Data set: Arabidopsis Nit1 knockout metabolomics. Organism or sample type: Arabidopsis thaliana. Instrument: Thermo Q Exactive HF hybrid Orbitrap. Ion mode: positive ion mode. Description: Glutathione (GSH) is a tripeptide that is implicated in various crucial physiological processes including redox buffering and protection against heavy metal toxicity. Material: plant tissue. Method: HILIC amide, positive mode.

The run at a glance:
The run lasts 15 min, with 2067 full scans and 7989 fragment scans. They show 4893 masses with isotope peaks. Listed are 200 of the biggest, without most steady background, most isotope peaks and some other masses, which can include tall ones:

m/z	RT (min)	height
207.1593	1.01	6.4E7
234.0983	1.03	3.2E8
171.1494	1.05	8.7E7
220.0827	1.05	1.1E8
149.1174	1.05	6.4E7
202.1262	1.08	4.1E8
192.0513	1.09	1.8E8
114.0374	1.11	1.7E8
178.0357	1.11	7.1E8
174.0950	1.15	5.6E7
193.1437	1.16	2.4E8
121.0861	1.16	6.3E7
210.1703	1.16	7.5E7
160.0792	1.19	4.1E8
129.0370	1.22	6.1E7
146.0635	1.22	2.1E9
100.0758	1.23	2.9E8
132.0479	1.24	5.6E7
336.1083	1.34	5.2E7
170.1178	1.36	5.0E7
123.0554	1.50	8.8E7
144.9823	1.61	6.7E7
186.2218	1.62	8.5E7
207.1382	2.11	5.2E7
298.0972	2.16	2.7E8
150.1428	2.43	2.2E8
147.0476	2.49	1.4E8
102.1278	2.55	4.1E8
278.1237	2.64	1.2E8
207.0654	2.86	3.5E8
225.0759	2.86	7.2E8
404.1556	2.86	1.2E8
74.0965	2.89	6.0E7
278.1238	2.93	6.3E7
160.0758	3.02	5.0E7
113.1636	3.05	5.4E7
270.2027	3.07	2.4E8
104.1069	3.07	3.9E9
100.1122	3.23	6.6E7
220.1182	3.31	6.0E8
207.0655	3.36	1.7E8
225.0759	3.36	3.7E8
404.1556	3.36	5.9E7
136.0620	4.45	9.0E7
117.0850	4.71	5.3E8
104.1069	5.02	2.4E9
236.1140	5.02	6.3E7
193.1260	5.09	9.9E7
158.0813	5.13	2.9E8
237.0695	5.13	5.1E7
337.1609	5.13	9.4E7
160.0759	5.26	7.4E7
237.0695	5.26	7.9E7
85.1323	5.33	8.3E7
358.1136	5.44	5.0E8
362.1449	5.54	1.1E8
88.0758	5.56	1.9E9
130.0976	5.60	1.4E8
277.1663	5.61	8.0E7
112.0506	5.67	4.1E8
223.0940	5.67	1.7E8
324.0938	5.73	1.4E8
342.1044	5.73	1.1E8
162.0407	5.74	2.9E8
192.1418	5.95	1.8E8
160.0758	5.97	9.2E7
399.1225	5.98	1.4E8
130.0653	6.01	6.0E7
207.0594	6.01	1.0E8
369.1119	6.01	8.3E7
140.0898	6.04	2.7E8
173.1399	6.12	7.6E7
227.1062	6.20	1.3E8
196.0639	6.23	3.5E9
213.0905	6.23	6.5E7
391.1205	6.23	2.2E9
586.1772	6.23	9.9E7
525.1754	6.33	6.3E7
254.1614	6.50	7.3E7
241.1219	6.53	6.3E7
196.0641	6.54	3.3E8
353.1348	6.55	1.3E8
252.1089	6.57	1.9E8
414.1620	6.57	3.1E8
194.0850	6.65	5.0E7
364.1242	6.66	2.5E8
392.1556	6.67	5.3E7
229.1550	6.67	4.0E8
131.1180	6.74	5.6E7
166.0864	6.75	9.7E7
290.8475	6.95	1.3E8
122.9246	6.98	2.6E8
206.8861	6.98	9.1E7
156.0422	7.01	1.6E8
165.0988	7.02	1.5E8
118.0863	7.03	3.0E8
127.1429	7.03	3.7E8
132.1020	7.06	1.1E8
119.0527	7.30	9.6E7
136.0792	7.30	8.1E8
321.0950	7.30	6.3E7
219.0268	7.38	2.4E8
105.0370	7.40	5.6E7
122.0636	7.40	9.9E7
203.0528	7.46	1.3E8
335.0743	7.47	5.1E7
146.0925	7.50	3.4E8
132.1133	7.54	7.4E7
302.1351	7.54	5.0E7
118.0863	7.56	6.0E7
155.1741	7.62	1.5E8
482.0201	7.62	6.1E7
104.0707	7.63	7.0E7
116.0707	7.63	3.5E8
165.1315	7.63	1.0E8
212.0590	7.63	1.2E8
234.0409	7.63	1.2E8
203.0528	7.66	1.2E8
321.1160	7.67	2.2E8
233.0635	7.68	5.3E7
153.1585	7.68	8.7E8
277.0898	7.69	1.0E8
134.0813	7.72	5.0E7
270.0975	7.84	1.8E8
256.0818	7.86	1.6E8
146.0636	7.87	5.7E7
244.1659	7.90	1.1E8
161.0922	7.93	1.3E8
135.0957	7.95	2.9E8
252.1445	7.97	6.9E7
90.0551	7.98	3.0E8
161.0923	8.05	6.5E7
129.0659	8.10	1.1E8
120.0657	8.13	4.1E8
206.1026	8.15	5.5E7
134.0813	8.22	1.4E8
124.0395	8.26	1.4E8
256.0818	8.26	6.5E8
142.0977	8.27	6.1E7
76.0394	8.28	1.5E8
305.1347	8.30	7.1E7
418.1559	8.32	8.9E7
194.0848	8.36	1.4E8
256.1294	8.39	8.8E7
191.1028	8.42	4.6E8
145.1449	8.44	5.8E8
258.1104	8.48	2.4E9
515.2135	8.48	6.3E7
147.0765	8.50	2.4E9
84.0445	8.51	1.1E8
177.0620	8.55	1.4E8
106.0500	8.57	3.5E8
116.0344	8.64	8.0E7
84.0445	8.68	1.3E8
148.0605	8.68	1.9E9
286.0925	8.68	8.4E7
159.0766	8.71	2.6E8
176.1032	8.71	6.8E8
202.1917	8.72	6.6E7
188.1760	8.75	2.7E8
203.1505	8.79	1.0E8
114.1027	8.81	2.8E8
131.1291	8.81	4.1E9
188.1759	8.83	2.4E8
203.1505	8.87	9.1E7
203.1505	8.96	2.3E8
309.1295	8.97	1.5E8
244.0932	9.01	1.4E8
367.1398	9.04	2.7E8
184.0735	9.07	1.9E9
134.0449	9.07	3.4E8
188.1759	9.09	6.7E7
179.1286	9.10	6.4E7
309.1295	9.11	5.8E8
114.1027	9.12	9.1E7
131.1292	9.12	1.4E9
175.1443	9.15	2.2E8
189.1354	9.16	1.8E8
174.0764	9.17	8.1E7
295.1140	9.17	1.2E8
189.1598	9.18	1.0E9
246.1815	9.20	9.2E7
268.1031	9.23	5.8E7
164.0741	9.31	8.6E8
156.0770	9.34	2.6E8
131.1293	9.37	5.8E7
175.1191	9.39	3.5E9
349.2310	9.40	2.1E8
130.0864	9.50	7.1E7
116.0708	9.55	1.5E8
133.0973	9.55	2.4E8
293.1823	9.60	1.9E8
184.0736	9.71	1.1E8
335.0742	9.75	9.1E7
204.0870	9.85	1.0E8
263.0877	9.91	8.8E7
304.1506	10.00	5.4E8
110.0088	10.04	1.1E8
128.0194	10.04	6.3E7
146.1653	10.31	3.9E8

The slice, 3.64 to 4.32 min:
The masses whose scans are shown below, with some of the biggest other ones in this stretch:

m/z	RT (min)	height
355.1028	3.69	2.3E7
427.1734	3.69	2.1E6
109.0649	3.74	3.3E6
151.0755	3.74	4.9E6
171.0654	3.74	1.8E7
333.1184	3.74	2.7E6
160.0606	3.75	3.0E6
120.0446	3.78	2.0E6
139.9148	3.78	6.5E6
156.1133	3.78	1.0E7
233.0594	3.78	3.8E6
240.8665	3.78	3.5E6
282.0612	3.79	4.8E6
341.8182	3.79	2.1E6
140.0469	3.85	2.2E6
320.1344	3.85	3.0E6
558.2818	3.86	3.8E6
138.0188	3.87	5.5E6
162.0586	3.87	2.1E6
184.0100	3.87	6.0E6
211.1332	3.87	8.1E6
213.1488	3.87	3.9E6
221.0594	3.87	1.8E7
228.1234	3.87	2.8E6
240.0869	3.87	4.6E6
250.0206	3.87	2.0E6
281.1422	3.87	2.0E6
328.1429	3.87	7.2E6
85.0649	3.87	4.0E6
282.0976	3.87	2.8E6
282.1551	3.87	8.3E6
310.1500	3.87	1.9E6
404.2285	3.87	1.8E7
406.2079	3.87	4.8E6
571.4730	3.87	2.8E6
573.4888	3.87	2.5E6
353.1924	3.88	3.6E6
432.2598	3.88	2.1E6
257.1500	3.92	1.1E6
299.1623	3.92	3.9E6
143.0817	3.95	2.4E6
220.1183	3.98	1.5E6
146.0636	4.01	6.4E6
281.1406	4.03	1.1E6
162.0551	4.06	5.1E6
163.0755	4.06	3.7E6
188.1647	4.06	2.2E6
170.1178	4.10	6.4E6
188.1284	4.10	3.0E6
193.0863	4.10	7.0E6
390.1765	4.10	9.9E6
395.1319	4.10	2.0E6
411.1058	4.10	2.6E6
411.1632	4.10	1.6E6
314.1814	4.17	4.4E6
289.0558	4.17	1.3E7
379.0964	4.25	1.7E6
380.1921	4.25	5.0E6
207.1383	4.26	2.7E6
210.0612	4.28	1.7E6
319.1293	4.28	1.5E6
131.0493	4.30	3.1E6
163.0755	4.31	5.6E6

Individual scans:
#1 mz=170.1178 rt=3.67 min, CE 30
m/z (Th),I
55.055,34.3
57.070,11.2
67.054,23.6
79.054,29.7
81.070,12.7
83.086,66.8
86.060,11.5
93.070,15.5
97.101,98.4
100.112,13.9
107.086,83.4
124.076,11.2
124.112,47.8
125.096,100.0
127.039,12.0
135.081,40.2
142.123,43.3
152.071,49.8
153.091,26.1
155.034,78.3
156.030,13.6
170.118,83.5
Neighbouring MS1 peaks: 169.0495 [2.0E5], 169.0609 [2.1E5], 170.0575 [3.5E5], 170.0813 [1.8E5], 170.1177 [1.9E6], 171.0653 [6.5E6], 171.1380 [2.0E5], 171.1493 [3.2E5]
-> Composition C9H16NO2+; not identified further.

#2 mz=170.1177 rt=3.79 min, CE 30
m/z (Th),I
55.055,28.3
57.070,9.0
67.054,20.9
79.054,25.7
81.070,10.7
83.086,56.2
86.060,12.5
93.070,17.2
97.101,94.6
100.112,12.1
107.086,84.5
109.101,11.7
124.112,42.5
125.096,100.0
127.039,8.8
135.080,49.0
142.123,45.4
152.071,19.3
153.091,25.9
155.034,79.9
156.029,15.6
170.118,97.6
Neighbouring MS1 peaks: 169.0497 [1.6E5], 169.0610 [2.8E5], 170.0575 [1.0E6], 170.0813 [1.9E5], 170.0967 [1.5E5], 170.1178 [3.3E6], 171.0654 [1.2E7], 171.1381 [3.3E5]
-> Composition C9H16NO2+; not identified further.
Possible structures for C9H17NO3 [M+H-H2O]+ (probability): 9-amino-9-oxononanoic acid, NC(=O)CCCCCCCC(=O)O (0.10); not listed (0.90)

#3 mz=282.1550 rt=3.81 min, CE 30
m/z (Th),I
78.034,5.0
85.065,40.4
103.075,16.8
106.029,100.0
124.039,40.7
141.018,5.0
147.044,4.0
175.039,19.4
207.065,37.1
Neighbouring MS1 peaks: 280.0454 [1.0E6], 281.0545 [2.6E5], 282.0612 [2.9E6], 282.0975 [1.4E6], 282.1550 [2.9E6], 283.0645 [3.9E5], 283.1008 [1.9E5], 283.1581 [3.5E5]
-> Composition C11H24NO7+; not identified further.

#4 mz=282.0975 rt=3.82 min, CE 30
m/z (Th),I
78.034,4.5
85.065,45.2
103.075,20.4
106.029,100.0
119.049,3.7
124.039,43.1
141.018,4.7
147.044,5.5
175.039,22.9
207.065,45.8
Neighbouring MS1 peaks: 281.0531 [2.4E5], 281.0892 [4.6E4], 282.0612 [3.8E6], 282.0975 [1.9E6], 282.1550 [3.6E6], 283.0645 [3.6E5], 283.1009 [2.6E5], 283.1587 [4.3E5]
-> Losses from the precursor: C2H5NO2 to 207.065. Tentatively COc1cc(C=CC(=O)NCC(=O)O)cc(OC)c1O or a related isomer (C13H15NO6, [M+H]+). The spectrum may be mixed.
Possible structures for C13H15NO6 [M+H]+ (probability): COc1cc(C=CC(=O)NCC(=O)O)cc(OC)c1O (0.41); COc1cc(C=CC(=O)O)cc(OC)c1OC(=O)CN (in silico) (0.07); not listed (0.52)

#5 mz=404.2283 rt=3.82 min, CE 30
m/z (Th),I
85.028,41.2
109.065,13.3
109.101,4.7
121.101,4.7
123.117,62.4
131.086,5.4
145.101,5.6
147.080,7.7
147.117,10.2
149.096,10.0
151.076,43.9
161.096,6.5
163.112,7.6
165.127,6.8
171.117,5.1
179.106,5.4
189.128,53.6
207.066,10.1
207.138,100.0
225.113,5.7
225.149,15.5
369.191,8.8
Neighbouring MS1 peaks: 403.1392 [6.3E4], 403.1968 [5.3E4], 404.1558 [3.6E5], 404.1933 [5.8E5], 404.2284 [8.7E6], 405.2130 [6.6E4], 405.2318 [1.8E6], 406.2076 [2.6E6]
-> C19H34NO8+; most likely C19H30O8 as [M+NH4]+. No structure assigned.

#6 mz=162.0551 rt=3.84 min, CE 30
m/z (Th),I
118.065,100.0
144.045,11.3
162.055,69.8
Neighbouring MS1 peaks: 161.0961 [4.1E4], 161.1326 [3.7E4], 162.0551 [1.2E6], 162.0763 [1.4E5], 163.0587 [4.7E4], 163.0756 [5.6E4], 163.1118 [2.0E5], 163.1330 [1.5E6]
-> [M+H]+ of Indole-3-carboxylic acid (C9H7NO2); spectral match. O=C(O)c1c[nH]c2ccccc12

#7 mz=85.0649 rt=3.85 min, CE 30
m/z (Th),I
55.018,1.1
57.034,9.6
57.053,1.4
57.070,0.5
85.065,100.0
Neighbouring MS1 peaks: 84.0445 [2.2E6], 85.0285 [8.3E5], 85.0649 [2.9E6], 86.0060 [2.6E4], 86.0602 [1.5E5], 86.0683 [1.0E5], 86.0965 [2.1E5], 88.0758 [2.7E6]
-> Composition C5H9O+; not identified further. Possibly formed in the source.

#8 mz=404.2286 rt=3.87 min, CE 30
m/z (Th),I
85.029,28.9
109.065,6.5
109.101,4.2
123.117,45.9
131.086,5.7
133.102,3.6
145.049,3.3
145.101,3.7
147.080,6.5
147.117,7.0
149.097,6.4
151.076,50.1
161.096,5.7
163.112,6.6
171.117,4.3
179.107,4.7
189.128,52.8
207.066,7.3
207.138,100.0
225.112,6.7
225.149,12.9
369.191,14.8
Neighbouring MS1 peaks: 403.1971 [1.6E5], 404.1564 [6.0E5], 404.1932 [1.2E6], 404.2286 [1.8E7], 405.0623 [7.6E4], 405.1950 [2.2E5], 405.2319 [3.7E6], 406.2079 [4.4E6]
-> C19H34NO8+; most likely C19H30O8 as [M+NH4]+. No structure assigned.

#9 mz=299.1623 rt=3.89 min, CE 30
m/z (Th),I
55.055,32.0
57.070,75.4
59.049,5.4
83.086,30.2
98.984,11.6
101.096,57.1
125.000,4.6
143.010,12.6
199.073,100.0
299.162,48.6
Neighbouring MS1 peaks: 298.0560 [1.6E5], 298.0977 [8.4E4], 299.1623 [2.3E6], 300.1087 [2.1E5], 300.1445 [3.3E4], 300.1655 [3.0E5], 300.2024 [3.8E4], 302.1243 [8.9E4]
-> Neutral formula C12H27O6P ([M+H]+); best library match Bis(2-butoxyethyl) hydrogen phosphate, SMILES CCCCOCCOP(=O)(O)OCCOCCCC.

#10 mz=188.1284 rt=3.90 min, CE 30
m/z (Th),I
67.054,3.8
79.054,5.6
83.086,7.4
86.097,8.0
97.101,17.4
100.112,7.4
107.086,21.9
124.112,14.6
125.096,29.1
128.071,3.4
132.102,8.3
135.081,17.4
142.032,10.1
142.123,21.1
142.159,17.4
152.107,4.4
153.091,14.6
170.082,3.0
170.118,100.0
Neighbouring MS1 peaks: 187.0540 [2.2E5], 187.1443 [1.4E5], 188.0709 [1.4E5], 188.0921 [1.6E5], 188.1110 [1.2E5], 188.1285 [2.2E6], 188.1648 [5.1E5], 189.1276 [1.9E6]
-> C9H18NO3+; most likely C9H17NO3 as [M+H]+. No structure assigned. Likely class: Fatty Acyls.
Possible structures for C9H17NO3 [M+H]+ (probability): 9-amino-9-oxononanoic acid, NC(=O)CCCCCCCC(=O)O (0.35); 8-amino-7-oxononanoic acid, CC(N)C(=O)CCCCCC(=O)O (0.07); 8-amino-2-methyl-8-oxooctanoic acid, CC(CCCCCC(N)=O)C(=O)O (0.05); not listed (0.53)

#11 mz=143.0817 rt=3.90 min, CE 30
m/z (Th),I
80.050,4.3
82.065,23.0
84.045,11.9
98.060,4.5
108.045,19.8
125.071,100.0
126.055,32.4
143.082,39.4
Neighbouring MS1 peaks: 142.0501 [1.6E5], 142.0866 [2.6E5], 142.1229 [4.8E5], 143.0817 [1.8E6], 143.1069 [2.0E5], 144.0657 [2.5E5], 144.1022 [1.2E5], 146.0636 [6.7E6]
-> C6H11N2O2+; most likely C6H10N2O2 as [M+H]+. No structure assigned.

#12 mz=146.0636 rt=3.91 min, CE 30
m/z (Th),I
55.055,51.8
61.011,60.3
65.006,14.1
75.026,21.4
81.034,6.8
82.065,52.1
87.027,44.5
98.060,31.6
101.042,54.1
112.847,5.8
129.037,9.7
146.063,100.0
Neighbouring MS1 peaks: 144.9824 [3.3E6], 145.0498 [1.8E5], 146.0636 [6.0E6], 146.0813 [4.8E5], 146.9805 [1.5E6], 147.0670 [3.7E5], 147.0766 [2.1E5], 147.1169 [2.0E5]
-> Composition C6H12NOS+; not identified further.

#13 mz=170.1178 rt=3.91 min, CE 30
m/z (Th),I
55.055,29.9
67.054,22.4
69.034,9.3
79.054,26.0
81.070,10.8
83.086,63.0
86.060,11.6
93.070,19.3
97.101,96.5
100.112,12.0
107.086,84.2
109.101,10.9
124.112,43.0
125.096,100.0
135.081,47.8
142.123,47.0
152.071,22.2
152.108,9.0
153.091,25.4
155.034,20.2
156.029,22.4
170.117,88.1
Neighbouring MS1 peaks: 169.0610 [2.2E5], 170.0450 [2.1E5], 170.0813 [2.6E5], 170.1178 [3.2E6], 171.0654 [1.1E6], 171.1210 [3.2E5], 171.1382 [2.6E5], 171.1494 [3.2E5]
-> Composition C9H16NO2+; not identified further.

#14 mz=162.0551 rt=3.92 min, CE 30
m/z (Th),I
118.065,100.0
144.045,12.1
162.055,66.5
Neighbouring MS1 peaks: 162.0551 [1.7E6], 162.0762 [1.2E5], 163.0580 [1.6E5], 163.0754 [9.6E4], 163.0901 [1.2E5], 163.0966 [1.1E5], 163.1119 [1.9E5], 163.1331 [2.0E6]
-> [M+H]+ of Indole-3-carboxylic acid (C9H7NO2); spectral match. O=C(O)c1c[nH]c2ccccc12

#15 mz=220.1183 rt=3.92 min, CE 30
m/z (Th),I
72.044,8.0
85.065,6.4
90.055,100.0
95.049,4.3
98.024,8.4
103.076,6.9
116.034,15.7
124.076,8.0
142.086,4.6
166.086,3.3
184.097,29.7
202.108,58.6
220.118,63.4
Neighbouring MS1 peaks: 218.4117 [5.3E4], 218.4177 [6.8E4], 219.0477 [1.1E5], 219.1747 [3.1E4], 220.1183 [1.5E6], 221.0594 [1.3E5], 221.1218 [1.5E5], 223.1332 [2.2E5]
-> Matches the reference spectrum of pantothenic acid. Formula C9H17NO5, ion [M+H]+, structure CC(C)(CO)C(O)C(=O)NCCC(=O)O.

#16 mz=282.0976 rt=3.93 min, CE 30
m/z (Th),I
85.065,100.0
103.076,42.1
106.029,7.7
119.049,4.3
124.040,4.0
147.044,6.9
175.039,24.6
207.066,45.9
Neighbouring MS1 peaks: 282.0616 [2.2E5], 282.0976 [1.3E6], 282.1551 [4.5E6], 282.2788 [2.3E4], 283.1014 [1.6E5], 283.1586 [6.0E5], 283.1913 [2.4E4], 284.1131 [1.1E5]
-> Composition C13H16NO6+; not identified further.

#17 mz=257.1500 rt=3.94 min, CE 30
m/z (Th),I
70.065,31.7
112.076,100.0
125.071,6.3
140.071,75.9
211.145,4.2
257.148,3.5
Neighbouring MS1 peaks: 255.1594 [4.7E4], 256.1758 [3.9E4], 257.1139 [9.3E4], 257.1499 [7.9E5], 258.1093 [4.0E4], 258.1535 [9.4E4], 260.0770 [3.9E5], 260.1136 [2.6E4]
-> Composition C12H21N2O4+; not identified further.

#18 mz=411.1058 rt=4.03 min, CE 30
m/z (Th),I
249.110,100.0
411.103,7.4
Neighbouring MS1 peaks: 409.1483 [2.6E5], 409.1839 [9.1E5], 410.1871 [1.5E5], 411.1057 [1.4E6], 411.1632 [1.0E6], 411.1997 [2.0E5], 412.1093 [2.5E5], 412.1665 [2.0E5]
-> Tentative composition C20H20NaO8+. This scan alone may not settle the call.

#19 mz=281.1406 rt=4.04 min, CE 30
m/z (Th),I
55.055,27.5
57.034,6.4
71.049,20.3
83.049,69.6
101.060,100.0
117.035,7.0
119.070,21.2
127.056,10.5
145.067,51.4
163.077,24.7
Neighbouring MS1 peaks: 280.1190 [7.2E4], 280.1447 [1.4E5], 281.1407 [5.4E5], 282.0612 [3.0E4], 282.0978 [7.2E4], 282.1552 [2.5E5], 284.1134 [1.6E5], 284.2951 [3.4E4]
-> Small ions: 119.070 C5H11O3+, 101.060 C5H9O2+, 83.049 C5H7O+, 71.049 C4H7O+, 55.055 C4H7+.

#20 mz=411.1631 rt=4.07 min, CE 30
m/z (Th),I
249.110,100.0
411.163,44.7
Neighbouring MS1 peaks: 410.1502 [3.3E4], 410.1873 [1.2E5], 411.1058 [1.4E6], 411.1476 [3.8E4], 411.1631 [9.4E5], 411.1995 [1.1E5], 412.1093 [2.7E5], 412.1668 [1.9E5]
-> Losses from the precursor: C6H10O5 to 249.110. Tentative composition C18H28NaO9+. This scan alone may not settle the call. The spectrum may be mixed.

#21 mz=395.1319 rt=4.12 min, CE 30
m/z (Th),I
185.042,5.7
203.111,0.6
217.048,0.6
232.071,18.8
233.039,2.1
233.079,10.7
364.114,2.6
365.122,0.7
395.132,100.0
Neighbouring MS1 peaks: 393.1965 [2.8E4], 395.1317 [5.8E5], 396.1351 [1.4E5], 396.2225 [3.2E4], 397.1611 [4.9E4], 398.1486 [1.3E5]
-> [M+Na]+ of Syringin (C17H24O9); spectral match. COc1cc(C=CCO)cc(OC)c1OC1OC(CO)C(O)C(O)C1O Stereochemistry is not determined.

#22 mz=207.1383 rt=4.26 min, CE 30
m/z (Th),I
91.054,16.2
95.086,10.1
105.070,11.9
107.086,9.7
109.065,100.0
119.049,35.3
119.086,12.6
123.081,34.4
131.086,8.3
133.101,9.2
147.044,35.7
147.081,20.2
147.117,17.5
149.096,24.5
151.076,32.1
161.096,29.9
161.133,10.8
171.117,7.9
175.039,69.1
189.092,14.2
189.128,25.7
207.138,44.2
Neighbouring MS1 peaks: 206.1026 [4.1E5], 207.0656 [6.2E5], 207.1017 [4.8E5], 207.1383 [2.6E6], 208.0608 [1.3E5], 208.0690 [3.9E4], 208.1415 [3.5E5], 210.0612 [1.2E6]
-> Losses from the precursor: H2O to 189.128, C2H6O to 161.096, C4H8 to 151.076, C2H4O2 to 147.117. C13H19O2+; most likely C13H18O2 as [M+H]+. No structure assigned.
Possible structures for C13H18O2 [M+H]+ (probability): CC1=CCC2(O1)C(C)=CC(=O)CC2(C)C (0.08); 3,5,5-trimethyl-4-[(E)-3-oxobut-1-enyl]cyclohex-2-en-1-one, CC(=O)C=CC1C(C)=CC(=O)CC1(C)C (0.08); CC1=CC2=CCC(C)(C)C2(O)CC(=O)C1 (0.04); not listed (0.80)

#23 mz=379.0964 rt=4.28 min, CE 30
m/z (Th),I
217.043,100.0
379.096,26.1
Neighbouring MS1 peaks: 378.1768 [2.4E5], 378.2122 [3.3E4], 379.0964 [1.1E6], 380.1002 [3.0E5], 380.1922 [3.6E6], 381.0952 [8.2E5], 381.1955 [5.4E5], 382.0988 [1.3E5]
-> Losses from the precursor: C6H10O5 to 217.043. Tentative composition C17H19N2O6S+.
Possible structures for C17H18N2O6S [M+H]+ (probability): Hydroxycamalexin-O-hexoside, OCC1OC(Oc2ccc3[nH]cc(-c4nccs4)c3c2)C(O)C(O)C1O (0.20); Cc1cc(-c2ccco2)c(C#N)c(=S)n1C1OC(CO)C(O)C(O)C1O (0.05); not listed (0.75)

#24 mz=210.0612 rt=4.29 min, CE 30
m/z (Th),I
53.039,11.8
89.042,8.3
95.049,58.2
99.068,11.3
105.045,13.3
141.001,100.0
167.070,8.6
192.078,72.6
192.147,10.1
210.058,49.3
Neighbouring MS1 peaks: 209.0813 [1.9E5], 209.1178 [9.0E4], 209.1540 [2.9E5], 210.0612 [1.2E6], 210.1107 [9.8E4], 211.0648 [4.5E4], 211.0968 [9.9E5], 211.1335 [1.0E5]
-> Not annotated.

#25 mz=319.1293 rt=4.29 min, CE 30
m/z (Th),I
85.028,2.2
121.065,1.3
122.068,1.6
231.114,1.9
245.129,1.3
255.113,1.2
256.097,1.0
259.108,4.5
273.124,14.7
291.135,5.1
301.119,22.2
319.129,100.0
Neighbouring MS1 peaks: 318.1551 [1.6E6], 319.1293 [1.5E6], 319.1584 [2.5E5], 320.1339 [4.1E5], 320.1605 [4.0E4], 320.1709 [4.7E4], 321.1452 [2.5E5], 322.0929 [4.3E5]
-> C16H19N2O5+; most likely C16H18N2O5 as [M+H]+. No structure assigned.

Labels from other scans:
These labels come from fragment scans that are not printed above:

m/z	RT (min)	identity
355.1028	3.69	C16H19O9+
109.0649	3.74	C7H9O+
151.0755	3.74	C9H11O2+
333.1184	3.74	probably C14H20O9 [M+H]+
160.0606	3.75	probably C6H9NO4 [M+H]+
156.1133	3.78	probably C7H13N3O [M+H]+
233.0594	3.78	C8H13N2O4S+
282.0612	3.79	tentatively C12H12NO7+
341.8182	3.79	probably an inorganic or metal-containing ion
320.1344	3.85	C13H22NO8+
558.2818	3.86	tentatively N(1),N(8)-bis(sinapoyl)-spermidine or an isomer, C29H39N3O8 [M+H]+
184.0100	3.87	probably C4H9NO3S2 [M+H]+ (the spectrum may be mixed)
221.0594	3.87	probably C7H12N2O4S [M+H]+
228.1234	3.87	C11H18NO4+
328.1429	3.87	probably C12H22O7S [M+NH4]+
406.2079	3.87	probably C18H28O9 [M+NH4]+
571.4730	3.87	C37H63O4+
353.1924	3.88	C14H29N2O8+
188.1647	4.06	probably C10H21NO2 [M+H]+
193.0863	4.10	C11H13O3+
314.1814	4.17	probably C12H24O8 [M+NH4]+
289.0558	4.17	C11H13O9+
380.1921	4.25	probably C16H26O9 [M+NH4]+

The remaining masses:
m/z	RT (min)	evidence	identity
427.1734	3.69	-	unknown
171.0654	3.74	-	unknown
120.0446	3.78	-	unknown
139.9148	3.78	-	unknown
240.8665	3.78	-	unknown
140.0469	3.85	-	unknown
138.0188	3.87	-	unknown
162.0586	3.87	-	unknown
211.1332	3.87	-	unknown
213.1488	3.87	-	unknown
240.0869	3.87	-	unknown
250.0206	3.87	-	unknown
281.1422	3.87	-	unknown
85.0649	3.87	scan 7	C5H9O+
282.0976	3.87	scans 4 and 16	tentatively COc1cc(C=CC(=O)NCC(=O)O)cc(OC)c1O or an isomer, C13H15NO6 [M+H]+ (the spectrum may be mixed)
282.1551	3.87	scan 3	C11H24NO7+
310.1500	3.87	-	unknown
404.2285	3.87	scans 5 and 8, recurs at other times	probably C19H30O8 [M+NH4]+ (perhaps background, or a peak's tail)
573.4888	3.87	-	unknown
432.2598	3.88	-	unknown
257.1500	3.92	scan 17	C12H21N2O4+
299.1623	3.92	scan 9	putatively Bis(2-butoxyethyl) hydrogen phosphate, C12H27O6P [M+H]+, usually a lab contaminant
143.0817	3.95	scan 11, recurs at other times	probably C6H10N2O2 [M+H]+ (perhaps background, or a peak's tail)
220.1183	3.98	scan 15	putatively pantothenic acid, C9H17NO5 [M+H]+
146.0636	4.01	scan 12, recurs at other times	C6H12NOS+ (perhaps background, or a peak's tail)
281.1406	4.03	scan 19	unknown
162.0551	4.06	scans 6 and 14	putatively Indole-3-carboxylic acid, C9H7NO2 [M+H]+
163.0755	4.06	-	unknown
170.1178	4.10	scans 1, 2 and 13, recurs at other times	C9H16NO2+ (perhaps background, or a peak's tail)
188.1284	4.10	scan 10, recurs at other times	probably C9H17NO3 [M+H]+ (perhaps background, or a peak's tail)
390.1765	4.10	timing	probably [M+NH4]+ of the molecule that gives 395.1319 (putatively Syringin or an isomer)
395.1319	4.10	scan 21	putatively Syringin or an isomer, C17H24O9 [M+Na]+
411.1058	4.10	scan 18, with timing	tentatively C20H20NaO8+, though it may just be [M+K]+ of the molecule that gives 395.1319 (putatively Syringin or an isomer)
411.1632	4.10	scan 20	tentatively C18H28NaO9+ (the spectrum may be mixed)
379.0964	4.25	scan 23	tentatively C17H19N2O6S+
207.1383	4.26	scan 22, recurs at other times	probably C13H18O2 [M+H]+ (perhaps background, or a peak's tail)
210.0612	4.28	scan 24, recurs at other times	unknown (perhaps background, or a peak's tail)
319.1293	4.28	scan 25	probably C16H18N2O5 [M+H]+
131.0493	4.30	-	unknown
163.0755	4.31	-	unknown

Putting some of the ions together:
- At 4.10 min, 2 masses probably come from one molecule, putatively Syringin or an isomer (C17H24O9): 395.1319 [M+Na]+ and 390.1765 [M+NH4]+.